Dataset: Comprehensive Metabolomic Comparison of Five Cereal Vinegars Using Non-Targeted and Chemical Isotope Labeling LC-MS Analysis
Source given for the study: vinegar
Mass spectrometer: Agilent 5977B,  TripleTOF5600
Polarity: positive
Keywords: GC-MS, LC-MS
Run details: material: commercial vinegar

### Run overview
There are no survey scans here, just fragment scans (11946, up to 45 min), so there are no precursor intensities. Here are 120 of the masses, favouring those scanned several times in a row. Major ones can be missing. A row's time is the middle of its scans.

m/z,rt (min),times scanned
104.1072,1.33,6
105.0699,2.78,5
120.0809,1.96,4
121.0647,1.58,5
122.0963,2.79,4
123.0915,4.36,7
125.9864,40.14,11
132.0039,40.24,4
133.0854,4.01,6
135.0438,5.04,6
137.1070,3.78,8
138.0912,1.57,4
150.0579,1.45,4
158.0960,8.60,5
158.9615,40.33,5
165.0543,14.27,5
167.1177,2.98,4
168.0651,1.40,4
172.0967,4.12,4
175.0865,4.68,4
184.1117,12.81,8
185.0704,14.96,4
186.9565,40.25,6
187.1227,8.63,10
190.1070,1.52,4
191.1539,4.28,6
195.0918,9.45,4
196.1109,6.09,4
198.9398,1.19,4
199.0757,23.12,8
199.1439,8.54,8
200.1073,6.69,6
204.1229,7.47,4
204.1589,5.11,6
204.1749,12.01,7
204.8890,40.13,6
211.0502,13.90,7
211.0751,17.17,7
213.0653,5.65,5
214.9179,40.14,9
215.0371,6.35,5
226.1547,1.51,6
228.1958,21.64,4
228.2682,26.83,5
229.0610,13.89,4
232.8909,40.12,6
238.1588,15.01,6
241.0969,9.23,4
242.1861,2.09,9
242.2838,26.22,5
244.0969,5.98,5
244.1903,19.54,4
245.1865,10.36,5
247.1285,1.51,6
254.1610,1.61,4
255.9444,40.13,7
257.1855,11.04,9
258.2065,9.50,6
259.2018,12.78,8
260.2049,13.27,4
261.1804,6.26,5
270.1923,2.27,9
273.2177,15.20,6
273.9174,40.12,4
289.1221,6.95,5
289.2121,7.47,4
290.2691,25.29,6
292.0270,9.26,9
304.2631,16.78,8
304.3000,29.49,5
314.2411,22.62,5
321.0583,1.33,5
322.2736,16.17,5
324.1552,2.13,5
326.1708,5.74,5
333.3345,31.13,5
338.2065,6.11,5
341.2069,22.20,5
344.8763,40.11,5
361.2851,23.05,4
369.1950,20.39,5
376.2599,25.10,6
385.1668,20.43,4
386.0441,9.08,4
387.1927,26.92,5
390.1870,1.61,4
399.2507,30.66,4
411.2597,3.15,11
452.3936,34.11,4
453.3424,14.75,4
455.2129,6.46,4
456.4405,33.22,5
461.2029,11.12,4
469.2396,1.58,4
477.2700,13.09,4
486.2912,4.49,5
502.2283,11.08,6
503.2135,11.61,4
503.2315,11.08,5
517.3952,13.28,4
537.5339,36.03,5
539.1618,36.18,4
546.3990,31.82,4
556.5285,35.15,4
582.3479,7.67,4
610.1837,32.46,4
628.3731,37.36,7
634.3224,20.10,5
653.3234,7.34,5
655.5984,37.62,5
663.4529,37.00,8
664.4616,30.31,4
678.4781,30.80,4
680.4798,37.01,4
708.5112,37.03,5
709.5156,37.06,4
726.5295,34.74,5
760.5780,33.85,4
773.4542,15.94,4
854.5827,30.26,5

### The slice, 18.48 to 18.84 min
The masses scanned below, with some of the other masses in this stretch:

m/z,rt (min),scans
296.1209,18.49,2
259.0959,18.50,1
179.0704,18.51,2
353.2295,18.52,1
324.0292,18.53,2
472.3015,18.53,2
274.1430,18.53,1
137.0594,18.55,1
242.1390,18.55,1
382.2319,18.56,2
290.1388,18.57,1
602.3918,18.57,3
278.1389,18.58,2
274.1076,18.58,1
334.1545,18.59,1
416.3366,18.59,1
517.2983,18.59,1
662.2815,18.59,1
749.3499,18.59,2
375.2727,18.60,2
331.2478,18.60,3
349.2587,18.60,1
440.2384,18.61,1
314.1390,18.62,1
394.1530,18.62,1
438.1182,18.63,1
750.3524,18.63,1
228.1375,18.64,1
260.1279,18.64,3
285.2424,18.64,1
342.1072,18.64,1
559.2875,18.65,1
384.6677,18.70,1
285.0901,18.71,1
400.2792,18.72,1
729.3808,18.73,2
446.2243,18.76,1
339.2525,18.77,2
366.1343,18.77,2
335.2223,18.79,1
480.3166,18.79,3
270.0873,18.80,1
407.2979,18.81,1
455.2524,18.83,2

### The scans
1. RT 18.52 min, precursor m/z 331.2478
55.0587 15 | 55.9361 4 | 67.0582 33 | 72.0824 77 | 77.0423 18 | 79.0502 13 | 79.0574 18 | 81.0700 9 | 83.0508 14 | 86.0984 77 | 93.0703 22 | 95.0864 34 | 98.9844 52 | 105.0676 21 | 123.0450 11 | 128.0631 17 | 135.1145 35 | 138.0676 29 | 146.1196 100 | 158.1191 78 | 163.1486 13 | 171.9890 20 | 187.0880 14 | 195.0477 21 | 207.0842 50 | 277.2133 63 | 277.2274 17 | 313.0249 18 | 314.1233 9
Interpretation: Low-mass fragments fit 163.1486 C12H19+, 123.0450 C7H7O2+, 95.0864 C7H11+, 93.0703 C7H9+, 81.0700 C6H9+.

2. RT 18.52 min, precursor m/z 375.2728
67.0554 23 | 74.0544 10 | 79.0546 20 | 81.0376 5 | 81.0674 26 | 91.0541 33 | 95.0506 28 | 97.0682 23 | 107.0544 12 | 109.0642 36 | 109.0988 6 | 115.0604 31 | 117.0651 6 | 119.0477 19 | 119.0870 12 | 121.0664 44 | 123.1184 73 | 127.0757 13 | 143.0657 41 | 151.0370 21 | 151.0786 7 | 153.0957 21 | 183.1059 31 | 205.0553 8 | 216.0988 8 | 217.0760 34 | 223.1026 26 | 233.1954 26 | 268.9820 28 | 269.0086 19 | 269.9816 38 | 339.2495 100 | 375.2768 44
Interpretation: Ion formula probably C20H39O6+. A better scan would help confirm this.

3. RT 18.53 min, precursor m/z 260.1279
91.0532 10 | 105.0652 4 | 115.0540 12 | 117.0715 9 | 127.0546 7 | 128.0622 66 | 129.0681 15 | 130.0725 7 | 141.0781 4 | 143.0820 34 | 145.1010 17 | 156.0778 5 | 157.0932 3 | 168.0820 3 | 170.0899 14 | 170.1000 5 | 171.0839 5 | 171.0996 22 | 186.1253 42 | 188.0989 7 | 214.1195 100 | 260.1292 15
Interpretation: Ion formula probably C15H18NO3+. A better scan would help confirm this.

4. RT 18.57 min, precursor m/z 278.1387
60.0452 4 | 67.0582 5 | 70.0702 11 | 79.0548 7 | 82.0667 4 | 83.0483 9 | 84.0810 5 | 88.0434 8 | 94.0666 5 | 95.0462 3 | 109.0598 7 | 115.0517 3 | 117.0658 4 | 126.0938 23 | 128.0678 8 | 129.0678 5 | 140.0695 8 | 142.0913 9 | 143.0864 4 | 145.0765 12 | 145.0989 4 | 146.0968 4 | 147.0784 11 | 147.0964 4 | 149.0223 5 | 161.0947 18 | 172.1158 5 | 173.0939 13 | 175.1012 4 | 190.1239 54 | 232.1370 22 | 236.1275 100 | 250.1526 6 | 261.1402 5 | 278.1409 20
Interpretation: Formula candidates: C15H20NO4+, score 0.55. Top candidate: [M+H]+ of C15H19NO4. If C15H20NO4+: peaks explained: 236.1275 C13H18NO3+, 190.1239 C12H16NO+, 84.0810 C5H10N+, 83.0483 C5H7O+, 79.0548 C6H7+.

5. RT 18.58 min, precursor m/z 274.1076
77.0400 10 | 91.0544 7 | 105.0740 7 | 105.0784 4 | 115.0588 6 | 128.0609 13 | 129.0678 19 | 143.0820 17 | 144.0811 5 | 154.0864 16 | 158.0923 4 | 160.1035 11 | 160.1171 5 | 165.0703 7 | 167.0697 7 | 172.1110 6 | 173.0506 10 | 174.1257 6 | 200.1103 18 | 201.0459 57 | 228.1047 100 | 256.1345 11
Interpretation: Ion C15H16NO4+, likely [M+H]+ of C15H15NO4; structure open.

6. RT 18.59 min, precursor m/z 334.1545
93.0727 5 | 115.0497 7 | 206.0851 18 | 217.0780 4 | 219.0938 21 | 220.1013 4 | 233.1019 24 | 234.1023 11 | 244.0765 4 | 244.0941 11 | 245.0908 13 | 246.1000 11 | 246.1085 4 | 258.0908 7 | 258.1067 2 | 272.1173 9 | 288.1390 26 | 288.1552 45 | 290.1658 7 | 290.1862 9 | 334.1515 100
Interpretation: Precursor loses CO2 to 290.1658. Low-mass fragments fit 115.0497 C4H7N2O2+.

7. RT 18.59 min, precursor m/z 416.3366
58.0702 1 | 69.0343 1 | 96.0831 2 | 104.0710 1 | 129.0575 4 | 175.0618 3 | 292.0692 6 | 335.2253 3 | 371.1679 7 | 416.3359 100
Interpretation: Low-mass fragments fit 104.0710 C4H10NO2+, 69.0343 C4H5O+.

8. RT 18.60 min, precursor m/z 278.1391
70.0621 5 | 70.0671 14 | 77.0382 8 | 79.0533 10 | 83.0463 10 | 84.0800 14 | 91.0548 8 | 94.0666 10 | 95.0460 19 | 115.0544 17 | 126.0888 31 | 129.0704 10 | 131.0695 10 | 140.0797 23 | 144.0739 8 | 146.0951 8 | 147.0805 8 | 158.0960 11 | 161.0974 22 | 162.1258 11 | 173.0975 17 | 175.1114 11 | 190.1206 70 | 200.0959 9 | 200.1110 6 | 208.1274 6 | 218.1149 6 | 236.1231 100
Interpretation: Low-mass fragments fit 129.0704 C10H9+, 115.0544 C9H7+, 91.0548 C7H7+, 84.0800 C5H10N+, 77.0382 C6H5+.

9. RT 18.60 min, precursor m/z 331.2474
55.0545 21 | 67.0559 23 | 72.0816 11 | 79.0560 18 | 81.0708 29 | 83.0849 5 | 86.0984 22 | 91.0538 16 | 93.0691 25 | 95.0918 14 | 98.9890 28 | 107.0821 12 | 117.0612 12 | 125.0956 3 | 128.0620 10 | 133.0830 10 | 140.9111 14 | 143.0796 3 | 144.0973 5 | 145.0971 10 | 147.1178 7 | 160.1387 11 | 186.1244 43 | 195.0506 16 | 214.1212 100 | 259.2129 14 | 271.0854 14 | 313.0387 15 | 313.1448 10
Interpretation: Low-mass fragments fit 147.1178 C11H15+, 91.0538 C7H7+, 83.0849 C6H11+, 81.0708 C6H9+, 72.0816 C4H10N+, 55.0545 C4H7+. Possible markers: 91.0538 (benzyl or tropylium).

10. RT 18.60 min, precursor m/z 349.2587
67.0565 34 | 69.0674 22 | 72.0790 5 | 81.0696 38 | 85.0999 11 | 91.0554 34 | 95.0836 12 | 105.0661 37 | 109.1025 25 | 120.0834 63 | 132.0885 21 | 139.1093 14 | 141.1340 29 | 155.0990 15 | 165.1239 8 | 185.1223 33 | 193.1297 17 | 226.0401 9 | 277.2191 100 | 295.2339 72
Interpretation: Low-mass fragments fit 109.1025 C8H13+, 91.0554 C7H7+, 81.0696 C6H9+. Possible markers: 91.0554 (benzyl or tropylium).

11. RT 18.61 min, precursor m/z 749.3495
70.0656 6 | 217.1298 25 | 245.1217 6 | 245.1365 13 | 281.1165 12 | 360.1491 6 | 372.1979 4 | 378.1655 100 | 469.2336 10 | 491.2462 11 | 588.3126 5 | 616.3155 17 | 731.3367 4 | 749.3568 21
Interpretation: Low-mass fragments fit 70.0656 C4H8N+.

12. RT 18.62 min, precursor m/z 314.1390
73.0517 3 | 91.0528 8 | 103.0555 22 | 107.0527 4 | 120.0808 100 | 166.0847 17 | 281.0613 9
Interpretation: Ion C18H20NO4+, likely [M+H]+ of C18H19NO4; structure open. (p = 0.94).
Possible structures for C18H19NO4 [M+H]+ (probability): 0.14 O=C(NC(Cc1ccccc1)C(=O)O)C(O)Cc1ccccc1 (in silico); 0.05 O=C(O)C(Cc1ccccc1)NC1OC(=O)C2C3C=CC(C3)C12; 0.81 none of these
Assigned peaks: 103.0555: C8H7+; 120.0808: C8H10N+

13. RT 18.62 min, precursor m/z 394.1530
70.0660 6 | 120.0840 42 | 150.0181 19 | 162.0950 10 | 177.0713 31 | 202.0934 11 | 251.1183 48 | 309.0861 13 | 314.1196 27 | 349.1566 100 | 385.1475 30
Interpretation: Low-mass fragments fit 70.0660 C4H8N+. Formula candidates: C16H28NO8S+, score 0.14.

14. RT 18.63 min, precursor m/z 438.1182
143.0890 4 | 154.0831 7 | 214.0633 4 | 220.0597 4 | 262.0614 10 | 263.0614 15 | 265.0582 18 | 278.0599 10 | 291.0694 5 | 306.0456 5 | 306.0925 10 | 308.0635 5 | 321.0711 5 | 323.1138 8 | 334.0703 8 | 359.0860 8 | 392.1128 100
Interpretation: Precursor loses CH2O2 to 392.1128. Formula candidates: C15H24N3O10S+, score 0.15.

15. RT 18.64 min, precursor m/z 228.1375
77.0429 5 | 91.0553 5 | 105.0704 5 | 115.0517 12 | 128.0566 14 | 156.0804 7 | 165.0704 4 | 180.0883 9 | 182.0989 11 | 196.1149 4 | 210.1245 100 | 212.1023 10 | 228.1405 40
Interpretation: Ion formula probably C15H18NO+.

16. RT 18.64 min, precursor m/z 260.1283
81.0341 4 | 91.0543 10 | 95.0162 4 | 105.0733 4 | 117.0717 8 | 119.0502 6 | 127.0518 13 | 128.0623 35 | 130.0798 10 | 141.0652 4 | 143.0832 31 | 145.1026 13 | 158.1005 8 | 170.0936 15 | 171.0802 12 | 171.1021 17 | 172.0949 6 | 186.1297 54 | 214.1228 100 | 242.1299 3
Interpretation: Ion C15H18NO3+, likely [M+H]+ of C15H17NO3; structure open. (p = 0.95).
Assigned peaks: 81.0341: C5H5O+; 91.0543: C7H7+; 119.0502: C8H7O+; 128.0623: C10H8+•; 145.1026: C11H13+; 171.0802: C12H11O+ (loss of C3H7NO2); 171.1021: C9H15O3+ (loss of C6H3N); 214.1228: C14H16NO+ (loss of CH2O2)

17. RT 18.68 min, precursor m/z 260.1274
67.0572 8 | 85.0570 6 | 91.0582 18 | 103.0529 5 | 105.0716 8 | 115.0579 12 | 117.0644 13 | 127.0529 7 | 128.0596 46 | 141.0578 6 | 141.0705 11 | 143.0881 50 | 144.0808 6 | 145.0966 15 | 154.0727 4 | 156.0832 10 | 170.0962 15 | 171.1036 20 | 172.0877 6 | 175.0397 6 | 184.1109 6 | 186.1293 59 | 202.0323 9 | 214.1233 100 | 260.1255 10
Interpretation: Ion formula probably C15H18NO3+. A better scan would help confirm this. (p = 0.76).
Assigned peaks: 141.0705: C11H9+; 144.0808: C10H10N+; 170.0962: C12H12N+ (loss of C3H6O3); 171.1036: C12H13N+•; 175.0397: C10H7O3+ (loss of C5H11N); 186.1293: C13H16N+ (loss of C2H2O3); 214.1233: C14H16NO+ (loss of CH2O2)

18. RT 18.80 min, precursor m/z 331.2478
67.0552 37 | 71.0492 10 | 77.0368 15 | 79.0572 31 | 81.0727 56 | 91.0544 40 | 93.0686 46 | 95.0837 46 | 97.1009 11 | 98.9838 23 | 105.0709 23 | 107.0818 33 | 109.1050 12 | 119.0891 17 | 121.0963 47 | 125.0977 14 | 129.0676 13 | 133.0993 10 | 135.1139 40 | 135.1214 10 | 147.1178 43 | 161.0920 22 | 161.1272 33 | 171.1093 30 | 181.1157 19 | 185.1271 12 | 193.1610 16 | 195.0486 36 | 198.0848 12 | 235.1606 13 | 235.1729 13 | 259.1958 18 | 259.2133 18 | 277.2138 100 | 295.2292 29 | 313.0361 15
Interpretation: Precursor loses 2 H2O to 295.2292. Low-mass fragments fit 147.1178 C11H15+, 121.0963 C4H13N2O2+, 105.0709 C8H9+, 97.1009 C7H13+, 91.0544 C7H7+, 67.0552 C5H7+. Possible markers: 91.0544 (benzyl or tropylium).

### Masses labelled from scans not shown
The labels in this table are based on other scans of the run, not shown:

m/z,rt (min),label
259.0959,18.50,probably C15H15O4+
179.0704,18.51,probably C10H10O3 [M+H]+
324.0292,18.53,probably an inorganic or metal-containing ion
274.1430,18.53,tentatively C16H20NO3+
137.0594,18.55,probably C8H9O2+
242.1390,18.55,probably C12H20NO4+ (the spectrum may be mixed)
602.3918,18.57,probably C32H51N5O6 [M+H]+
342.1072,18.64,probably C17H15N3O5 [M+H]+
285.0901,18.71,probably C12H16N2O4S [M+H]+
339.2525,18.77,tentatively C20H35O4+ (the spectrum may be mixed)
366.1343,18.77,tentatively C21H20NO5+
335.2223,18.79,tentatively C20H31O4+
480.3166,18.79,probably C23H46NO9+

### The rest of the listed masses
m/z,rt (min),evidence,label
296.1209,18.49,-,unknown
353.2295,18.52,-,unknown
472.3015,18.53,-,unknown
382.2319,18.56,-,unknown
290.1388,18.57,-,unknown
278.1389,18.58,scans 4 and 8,unknown
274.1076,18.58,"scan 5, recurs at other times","probably C15H15NO4 [M+H]+ (perhaps background, or a peak's tail)"
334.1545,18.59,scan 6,unknown
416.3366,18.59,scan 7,unknown
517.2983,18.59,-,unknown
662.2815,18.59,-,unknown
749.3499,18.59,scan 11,unknown
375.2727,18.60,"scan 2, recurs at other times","tentatively C20H39O6+ (perhaps background, or a peak's tail)"
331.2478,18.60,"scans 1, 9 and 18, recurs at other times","unknown (perhaps background, or a peak's tail)"
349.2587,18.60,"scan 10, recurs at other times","unknown (perhaps background, or a peak's tail)"
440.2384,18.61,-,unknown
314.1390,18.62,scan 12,probably C18H19NO4 [M+H]+
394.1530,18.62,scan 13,unknown
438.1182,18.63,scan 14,unknown
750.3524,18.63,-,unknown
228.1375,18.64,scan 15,tentatively C15H18NO+
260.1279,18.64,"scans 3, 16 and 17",probably C15H17NO3 [M+H]+
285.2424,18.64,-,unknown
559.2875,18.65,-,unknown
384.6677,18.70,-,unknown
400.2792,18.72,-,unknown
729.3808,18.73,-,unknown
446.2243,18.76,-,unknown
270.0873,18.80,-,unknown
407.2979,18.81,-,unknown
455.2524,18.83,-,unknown